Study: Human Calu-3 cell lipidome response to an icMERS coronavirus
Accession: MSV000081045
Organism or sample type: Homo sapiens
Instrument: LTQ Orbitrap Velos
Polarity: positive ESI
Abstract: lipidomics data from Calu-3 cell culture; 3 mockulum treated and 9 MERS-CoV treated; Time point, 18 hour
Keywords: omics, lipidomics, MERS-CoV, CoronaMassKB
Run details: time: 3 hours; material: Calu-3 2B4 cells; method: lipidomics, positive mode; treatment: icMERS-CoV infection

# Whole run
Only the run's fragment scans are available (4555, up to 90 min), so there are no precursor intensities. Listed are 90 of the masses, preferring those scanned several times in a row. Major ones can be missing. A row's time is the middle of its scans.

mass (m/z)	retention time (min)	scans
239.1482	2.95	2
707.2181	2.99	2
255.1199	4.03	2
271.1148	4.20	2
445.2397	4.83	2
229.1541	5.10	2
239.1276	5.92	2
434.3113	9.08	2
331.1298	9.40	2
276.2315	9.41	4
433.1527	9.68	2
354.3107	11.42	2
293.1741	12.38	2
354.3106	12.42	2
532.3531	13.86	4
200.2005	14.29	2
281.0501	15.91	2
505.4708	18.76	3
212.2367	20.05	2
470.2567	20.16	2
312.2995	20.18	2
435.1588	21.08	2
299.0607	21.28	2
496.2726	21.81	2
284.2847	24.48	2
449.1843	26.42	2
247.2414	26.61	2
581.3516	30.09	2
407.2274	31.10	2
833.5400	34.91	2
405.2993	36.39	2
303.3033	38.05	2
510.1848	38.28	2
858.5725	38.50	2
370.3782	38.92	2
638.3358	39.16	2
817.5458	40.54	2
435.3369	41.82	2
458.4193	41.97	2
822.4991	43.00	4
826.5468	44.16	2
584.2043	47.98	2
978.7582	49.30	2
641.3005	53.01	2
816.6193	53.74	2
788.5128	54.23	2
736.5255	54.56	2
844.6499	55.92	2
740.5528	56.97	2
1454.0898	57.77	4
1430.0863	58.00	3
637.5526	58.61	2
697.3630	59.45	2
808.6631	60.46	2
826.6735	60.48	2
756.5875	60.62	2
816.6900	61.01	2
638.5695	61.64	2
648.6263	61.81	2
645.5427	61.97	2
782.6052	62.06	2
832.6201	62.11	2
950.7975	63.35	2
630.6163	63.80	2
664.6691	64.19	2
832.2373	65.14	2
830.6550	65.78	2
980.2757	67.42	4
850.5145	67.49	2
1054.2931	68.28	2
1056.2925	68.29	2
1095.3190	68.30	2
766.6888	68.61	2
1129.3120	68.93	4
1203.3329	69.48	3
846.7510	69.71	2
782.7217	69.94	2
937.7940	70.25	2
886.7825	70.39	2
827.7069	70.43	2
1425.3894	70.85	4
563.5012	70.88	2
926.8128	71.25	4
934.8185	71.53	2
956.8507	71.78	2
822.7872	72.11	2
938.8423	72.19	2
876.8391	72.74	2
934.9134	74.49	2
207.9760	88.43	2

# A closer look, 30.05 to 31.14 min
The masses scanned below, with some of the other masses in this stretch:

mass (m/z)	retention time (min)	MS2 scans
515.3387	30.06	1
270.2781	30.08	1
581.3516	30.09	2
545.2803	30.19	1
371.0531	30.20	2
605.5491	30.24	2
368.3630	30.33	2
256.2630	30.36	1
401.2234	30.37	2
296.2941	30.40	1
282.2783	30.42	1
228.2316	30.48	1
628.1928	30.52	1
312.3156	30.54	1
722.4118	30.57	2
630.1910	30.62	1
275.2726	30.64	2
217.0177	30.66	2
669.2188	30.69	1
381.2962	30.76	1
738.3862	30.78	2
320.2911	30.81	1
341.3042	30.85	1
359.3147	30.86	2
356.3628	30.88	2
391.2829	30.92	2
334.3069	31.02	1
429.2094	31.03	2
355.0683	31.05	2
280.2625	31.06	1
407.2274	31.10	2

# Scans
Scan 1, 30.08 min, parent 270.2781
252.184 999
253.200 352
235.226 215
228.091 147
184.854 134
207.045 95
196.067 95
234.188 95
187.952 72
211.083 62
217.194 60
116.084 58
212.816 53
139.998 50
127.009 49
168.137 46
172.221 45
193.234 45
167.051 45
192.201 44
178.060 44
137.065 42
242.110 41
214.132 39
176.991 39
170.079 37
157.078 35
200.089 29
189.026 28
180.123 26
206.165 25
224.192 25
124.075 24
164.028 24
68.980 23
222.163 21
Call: Ion formula probably C17H36NO+. This scan alone may not settle the call. Some main peaks are unassigned, so the spectrum may be mixed.

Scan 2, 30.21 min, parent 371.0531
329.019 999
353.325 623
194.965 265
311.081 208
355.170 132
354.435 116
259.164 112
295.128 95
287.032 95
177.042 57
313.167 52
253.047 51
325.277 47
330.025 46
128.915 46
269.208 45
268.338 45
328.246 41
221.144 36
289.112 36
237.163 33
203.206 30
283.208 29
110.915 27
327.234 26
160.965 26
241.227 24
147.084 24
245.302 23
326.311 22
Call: Reads as metal adduct ion. This scan alone may not settle the call.

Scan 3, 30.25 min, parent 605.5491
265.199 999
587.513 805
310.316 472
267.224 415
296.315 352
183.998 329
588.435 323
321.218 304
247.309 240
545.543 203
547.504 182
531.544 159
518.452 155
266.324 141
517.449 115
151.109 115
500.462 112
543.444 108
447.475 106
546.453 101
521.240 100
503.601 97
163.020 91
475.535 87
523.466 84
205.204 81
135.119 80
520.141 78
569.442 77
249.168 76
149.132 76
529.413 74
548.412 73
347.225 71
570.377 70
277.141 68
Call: Ion formula C39H73O4+; adduct and structure open. This scan alone may not settle the call.

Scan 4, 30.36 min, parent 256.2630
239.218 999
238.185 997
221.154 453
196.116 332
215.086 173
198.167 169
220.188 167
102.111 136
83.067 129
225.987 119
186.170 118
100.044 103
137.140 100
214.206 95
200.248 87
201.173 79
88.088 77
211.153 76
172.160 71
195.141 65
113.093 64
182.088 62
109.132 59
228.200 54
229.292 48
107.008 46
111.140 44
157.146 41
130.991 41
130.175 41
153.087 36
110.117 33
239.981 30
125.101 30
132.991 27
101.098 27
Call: Ion formula probably C16H34NO+. Some main peaks are unassigned, so the spectrum may be mixed.

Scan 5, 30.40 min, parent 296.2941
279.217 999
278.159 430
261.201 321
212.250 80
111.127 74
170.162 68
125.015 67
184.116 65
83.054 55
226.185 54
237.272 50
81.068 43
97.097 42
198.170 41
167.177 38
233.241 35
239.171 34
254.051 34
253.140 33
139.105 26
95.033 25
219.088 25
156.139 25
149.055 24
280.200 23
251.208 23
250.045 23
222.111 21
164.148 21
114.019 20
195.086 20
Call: Ion formula probably C19H38NO+. This scan alone may not settle the call. Some main peaks are unassigned, so the spectrum may be mixed.

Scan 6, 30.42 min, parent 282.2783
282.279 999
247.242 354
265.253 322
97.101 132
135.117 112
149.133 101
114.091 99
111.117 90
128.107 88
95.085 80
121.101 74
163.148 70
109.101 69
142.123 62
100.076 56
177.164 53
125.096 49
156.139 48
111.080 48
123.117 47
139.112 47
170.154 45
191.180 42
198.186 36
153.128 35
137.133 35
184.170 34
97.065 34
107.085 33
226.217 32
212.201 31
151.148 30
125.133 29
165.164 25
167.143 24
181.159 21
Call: Tentatively the lipid FA 18:1 amide (C18H35NO, [M+H]+).
Peak formulas, by exact mass: 95.085: C7H11+ | 97.065: C6H9O+ | 97.101: C7H13+ | 100.076: C5H10NO+ | 107.085: C8H11+ | 109.101: C8H13+ | 111.080: C7H11O+ | 111.117: C8H15+ | 114.091: C6H12NO+ | 121.101: C9H13+ | 123.117: C9H15+ | 125.096: C8H13O+ | 125.133: C9H17+ | 128.107: C7H14NO+ | 135.117: C10H15+ | 137.133: C10H17+ | 139.112: C9H15O+ | 142.123: C8H16NO+ | 149.133: C11H17+ | 151.148: C11H19+ | 153.128: C10H17O+ | 156.139: C9H18NO+ | 165.164: C12H21+ | 167.143: C11H19O+ | 170.154: C10H20NO+ | 181.159: C12H21O+ | 184.170: C11H22NO+ (loss of C7H14) | 198.186: C12H24NO+ (loss of C6H12) | 212.201: C13H26NO+ (loss of C5H10) | 226.217: C14H28NO+ (loss of C4H8) | 247.242: C18H31+ (loss of H2O + NH3) | 265.253: C18H33O+ (loss of NH3) | 282.279: C18H36NO+ (precursor)

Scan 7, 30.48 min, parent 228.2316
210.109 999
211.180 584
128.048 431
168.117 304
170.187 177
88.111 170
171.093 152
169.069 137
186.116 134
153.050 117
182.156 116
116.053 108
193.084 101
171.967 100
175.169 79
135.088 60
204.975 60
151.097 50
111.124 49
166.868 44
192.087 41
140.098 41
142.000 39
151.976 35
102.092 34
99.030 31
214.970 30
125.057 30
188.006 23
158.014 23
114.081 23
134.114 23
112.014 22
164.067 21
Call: Ion formula probably C14H30NO+. This scan alone may not settle the call. Some main peaks are unassigned, so the spectrum may be mixed.

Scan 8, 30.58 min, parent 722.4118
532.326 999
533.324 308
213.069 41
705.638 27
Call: Tentatively Antioxidant TH-1790, Cc1cc(C(C)(C)C)c(O)c(C)c1Cn1c(=O)n(Cc2c(C)cc(C(C)(C)C)c(O)c2C)c(=O)n(Cc2c(C)cc(C(C)(C)C)c(O)c2C)c1=O (C42H57N3O6, [M+Na]+). Class: Benzene and substituted derivatives. This scan alone may not settle the call.
Peak formulas, by exact mass: 532.326: C31H45N2NaO4+• | 533.324: C32H46NaO5+
Ranked candidates for C42H57N3O6 [M+Na]+: Antioxidant TH-1790, Cc1cc(C(C)(C)C)c(O)c(C)c1Cn1c(=O)n(Cc2c(C)cc(C(C)(C)C)c(O)c2C)c(=O)n(Cc2c(C)cc(C(C)(C)C)c(O)c2C)c1=O: 0.53 | CCc1cc(Cn2c(=O)n(Cc3cc(CC)c(O)c(C(C)(C)C)c3)c(=O)n(Cc3cc(CC)c(O)c(C(C)(C)C)c3)c2=O)cc(C(C)(C)C)c1O: 0.03 | CC(C)c1cc(Cn2c(=O)n(Cc3cc(C(C)C)c(O)c(C(C)C)c3)c(=O)n(Cc3cc(C(C)C)c(O)c(C(C)C)c3)c2=O)cc(C(C)C)c1O: 0.03 | none of these: 0.41

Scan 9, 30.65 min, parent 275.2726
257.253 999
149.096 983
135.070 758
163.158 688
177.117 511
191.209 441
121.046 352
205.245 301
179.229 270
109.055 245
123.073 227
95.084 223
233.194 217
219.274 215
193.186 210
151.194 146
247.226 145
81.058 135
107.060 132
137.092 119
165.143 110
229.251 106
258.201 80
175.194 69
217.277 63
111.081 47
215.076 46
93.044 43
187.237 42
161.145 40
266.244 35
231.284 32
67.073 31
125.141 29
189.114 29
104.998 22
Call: Ion formula C20H35+; adduct and structure open. This scan alone may not settle the call. Some main peaks are unassigned, so the spectrum may be mixed.

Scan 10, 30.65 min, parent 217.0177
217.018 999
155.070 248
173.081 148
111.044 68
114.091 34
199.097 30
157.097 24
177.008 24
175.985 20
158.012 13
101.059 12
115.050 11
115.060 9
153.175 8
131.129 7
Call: Small ions: 111.044 C6H7O2+. Formula: undetermined. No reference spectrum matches.

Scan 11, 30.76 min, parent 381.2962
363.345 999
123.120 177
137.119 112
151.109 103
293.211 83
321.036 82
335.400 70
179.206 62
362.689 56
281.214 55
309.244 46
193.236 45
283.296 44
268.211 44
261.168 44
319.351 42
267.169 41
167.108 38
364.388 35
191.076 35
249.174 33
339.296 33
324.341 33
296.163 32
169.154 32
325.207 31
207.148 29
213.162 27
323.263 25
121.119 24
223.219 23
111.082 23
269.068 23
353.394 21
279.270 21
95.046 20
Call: Ion formula probably C21H42NaO4+. This ion alone may not settle the call.

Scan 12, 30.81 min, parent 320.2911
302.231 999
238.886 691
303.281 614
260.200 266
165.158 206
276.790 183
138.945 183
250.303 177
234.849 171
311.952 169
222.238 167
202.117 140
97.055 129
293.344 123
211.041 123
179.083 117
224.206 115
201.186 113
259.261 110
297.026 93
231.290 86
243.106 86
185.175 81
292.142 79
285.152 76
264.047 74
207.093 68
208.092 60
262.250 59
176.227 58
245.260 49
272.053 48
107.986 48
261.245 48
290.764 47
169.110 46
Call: Ion formula probably C19H39NNaO+. This ion alone may not settle the call. Some main peaks are unassigned, so the spectrum may be mixed.

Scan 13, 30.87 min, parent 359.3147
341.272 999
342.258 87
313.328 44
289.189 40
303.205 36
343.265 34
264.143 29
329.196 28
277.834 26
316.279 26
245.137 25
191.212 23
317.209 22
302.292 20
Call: Ion formula probably C21H43O4+. This scan alone may not settle the call. Some main peaks are unassigned, so the spectrum may be mixed.

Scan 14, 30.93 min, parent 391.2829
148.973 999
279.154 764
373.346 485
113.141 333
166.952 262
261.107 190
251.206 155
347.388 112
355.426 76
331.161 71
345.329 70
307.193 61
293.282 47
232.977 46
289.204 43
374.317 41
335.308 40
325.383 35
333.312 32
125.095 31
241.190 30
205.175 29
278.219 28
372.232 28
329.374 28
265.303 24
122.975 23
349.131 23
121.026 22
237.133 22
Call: Ion formula probably C24H39O4+. Some main peaks are unassigned, so the spectrum may be mixed.

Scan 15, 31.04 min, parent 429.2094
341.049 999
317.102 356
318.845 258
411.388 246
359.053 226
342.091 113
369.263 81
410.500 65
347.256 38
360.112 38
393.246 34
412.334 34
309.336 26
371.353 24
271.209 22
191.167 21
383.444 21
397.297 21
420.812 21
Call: Ion formula C20H38NaO4S2+; adduct and structure open. This ion alone may not settle the call.

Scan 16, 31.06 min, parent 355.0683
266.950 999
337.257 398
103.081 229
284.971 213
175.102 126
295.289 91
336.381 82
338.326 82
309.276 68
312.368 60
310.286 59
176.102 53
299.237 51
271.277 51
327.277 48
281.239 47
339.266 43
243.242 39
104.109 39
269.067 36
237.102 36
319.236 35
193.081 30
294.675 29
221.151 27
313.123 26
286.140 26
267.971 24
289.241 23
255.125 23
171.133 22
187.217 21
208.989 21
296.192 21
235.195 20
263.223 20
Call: Reads as siloxane background ion. This scan alone may not settle the call.

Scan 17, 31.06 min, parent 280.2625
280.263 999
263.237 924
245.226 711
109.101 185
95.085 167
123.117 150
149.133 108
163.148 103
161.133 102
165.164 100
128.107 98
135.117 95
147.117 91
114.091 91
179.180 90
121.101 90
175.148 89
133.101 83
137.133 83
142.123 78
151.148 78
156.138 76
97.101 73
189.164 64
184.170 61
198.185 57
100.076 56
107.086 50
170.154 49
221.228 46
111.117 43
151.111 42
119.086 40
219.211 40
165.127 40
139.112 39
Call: Ion C18H34NO+, likely [M+H]+ of C18H33NO; structure open. Class: Fatty Acyls.
Peak formulas, by exact mass: 95.085: C7H11+ | 97.101: C7H13+ | 100.076: C5H10NO+ | 107.086: C8H11+ | 109.101: C8H13+ | 111.117: C8H15+ | 114.091: C6H12NO+ | 119.086: C9H11+ | 121.101: C9H13+ | 123.117: C9H15+ | 128.107: C7H14NO+ | 133.101: C10H13+ | 135.117: C10H15+ | 137.133: C10H17+ | 139.112: C9H15O+ | 142.123: C8H16NO+ | 147.117: C11H15+ | 149.133: C11H17+ | 151.111: C10H15O+ | 151.148: C11H19+ | 156.138: C9H18NO+ | 163.148: C12H19+ | 165.127: C11H17O+ | 165.164: C12H21+ | 170.154: C10H20NO+ | 179.180: C13H23+ | 184.170: C11H22NO+ (loss of C7H12) | 198.185: C12H24NO+ (loss of C6H10) | 219.211: C16H27+ (loss of C2H7NO) | 245.226: C18H29+ (loss of H2O + NH3) | 263.237: C18H31O+ (loss of NH3) | 280.263: C18H34NO+ (precursor)

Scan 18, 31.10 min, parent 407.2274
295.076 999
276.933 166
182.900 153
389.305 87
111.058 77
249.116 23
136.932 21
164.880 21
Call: Ion formula C20H39O4S2+; adduct and structure open. This scan alone may not settle the call. Some main peaks are unassigned, so the spectrum may be mixed.

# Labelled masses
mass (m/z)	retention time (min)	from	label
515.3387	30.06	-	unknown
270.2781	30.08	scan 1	tentatively C17H36NO+ (the spectrum may be mixed)
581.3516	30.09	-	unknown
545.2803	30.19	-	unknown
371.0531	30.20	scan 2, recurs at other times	probably a metal adduct ion (perhaps background, or a peak's tail)
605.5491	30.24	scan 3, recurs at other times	probably C39H73O4+ (perhaps background, or a peak's tail)
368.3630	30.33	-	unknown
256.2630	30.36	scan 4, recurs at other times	tentatively C16H34NO+ (the spectrum may be mixed) (perhaps background, or a peak's tail)
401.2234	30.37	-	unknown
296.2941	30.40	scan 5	tentatively C19H38NO+ (the spectrum may be mixed)
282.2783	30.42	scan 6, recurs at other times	tentatively FA 18:1 amide, C18H35NO [M+H]+, usually a lab contaminant (perhaps background, or a peak's tail)
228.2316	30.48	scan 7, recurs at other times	tentatively C14H30NO+ (the spectrum may be mixed) (perhaps background, or a peak's tail)
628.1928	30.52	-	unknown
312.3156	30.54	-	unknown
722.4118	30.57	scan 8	tentatively Antioxidant TH-1790, C42H57N3O6 [M+Na]+, usually a lab contaminant
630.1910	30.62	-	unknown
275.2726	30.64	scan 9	probably C20H35+ (the spectrum may be mixed)
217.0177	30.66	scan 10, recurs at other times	unknown (perhaps background, or a peak's tail)
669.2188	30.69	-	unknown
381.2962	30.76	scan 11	tentatively C21H42NaO4+
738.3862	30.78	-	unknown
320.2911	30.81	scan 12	tentatively C19H39NNaO+ (the spectrum may be mixed)
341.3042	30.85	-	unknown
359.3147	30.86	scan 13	tentatively C21H43O4+ (the spectrum may be mixed)
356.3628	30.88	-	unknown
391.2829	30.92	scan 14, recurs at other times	tentatively C24H39O4+ (the spectrum may be mixed) (perhaps background, or a peak's tail)
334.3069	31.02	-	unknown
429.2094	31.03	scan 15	probably C20H38NaO4S2+
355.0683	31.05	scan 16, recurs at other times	probably a siloxane background ion (perhaps background, or a peak's tail)
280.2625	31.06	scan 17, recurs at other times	probably C18H33NO [M+H]+ (perhaps background, or a peak's tail)
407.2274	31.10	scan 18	probably C20H39O4S2+ (the spectrum may be mixed)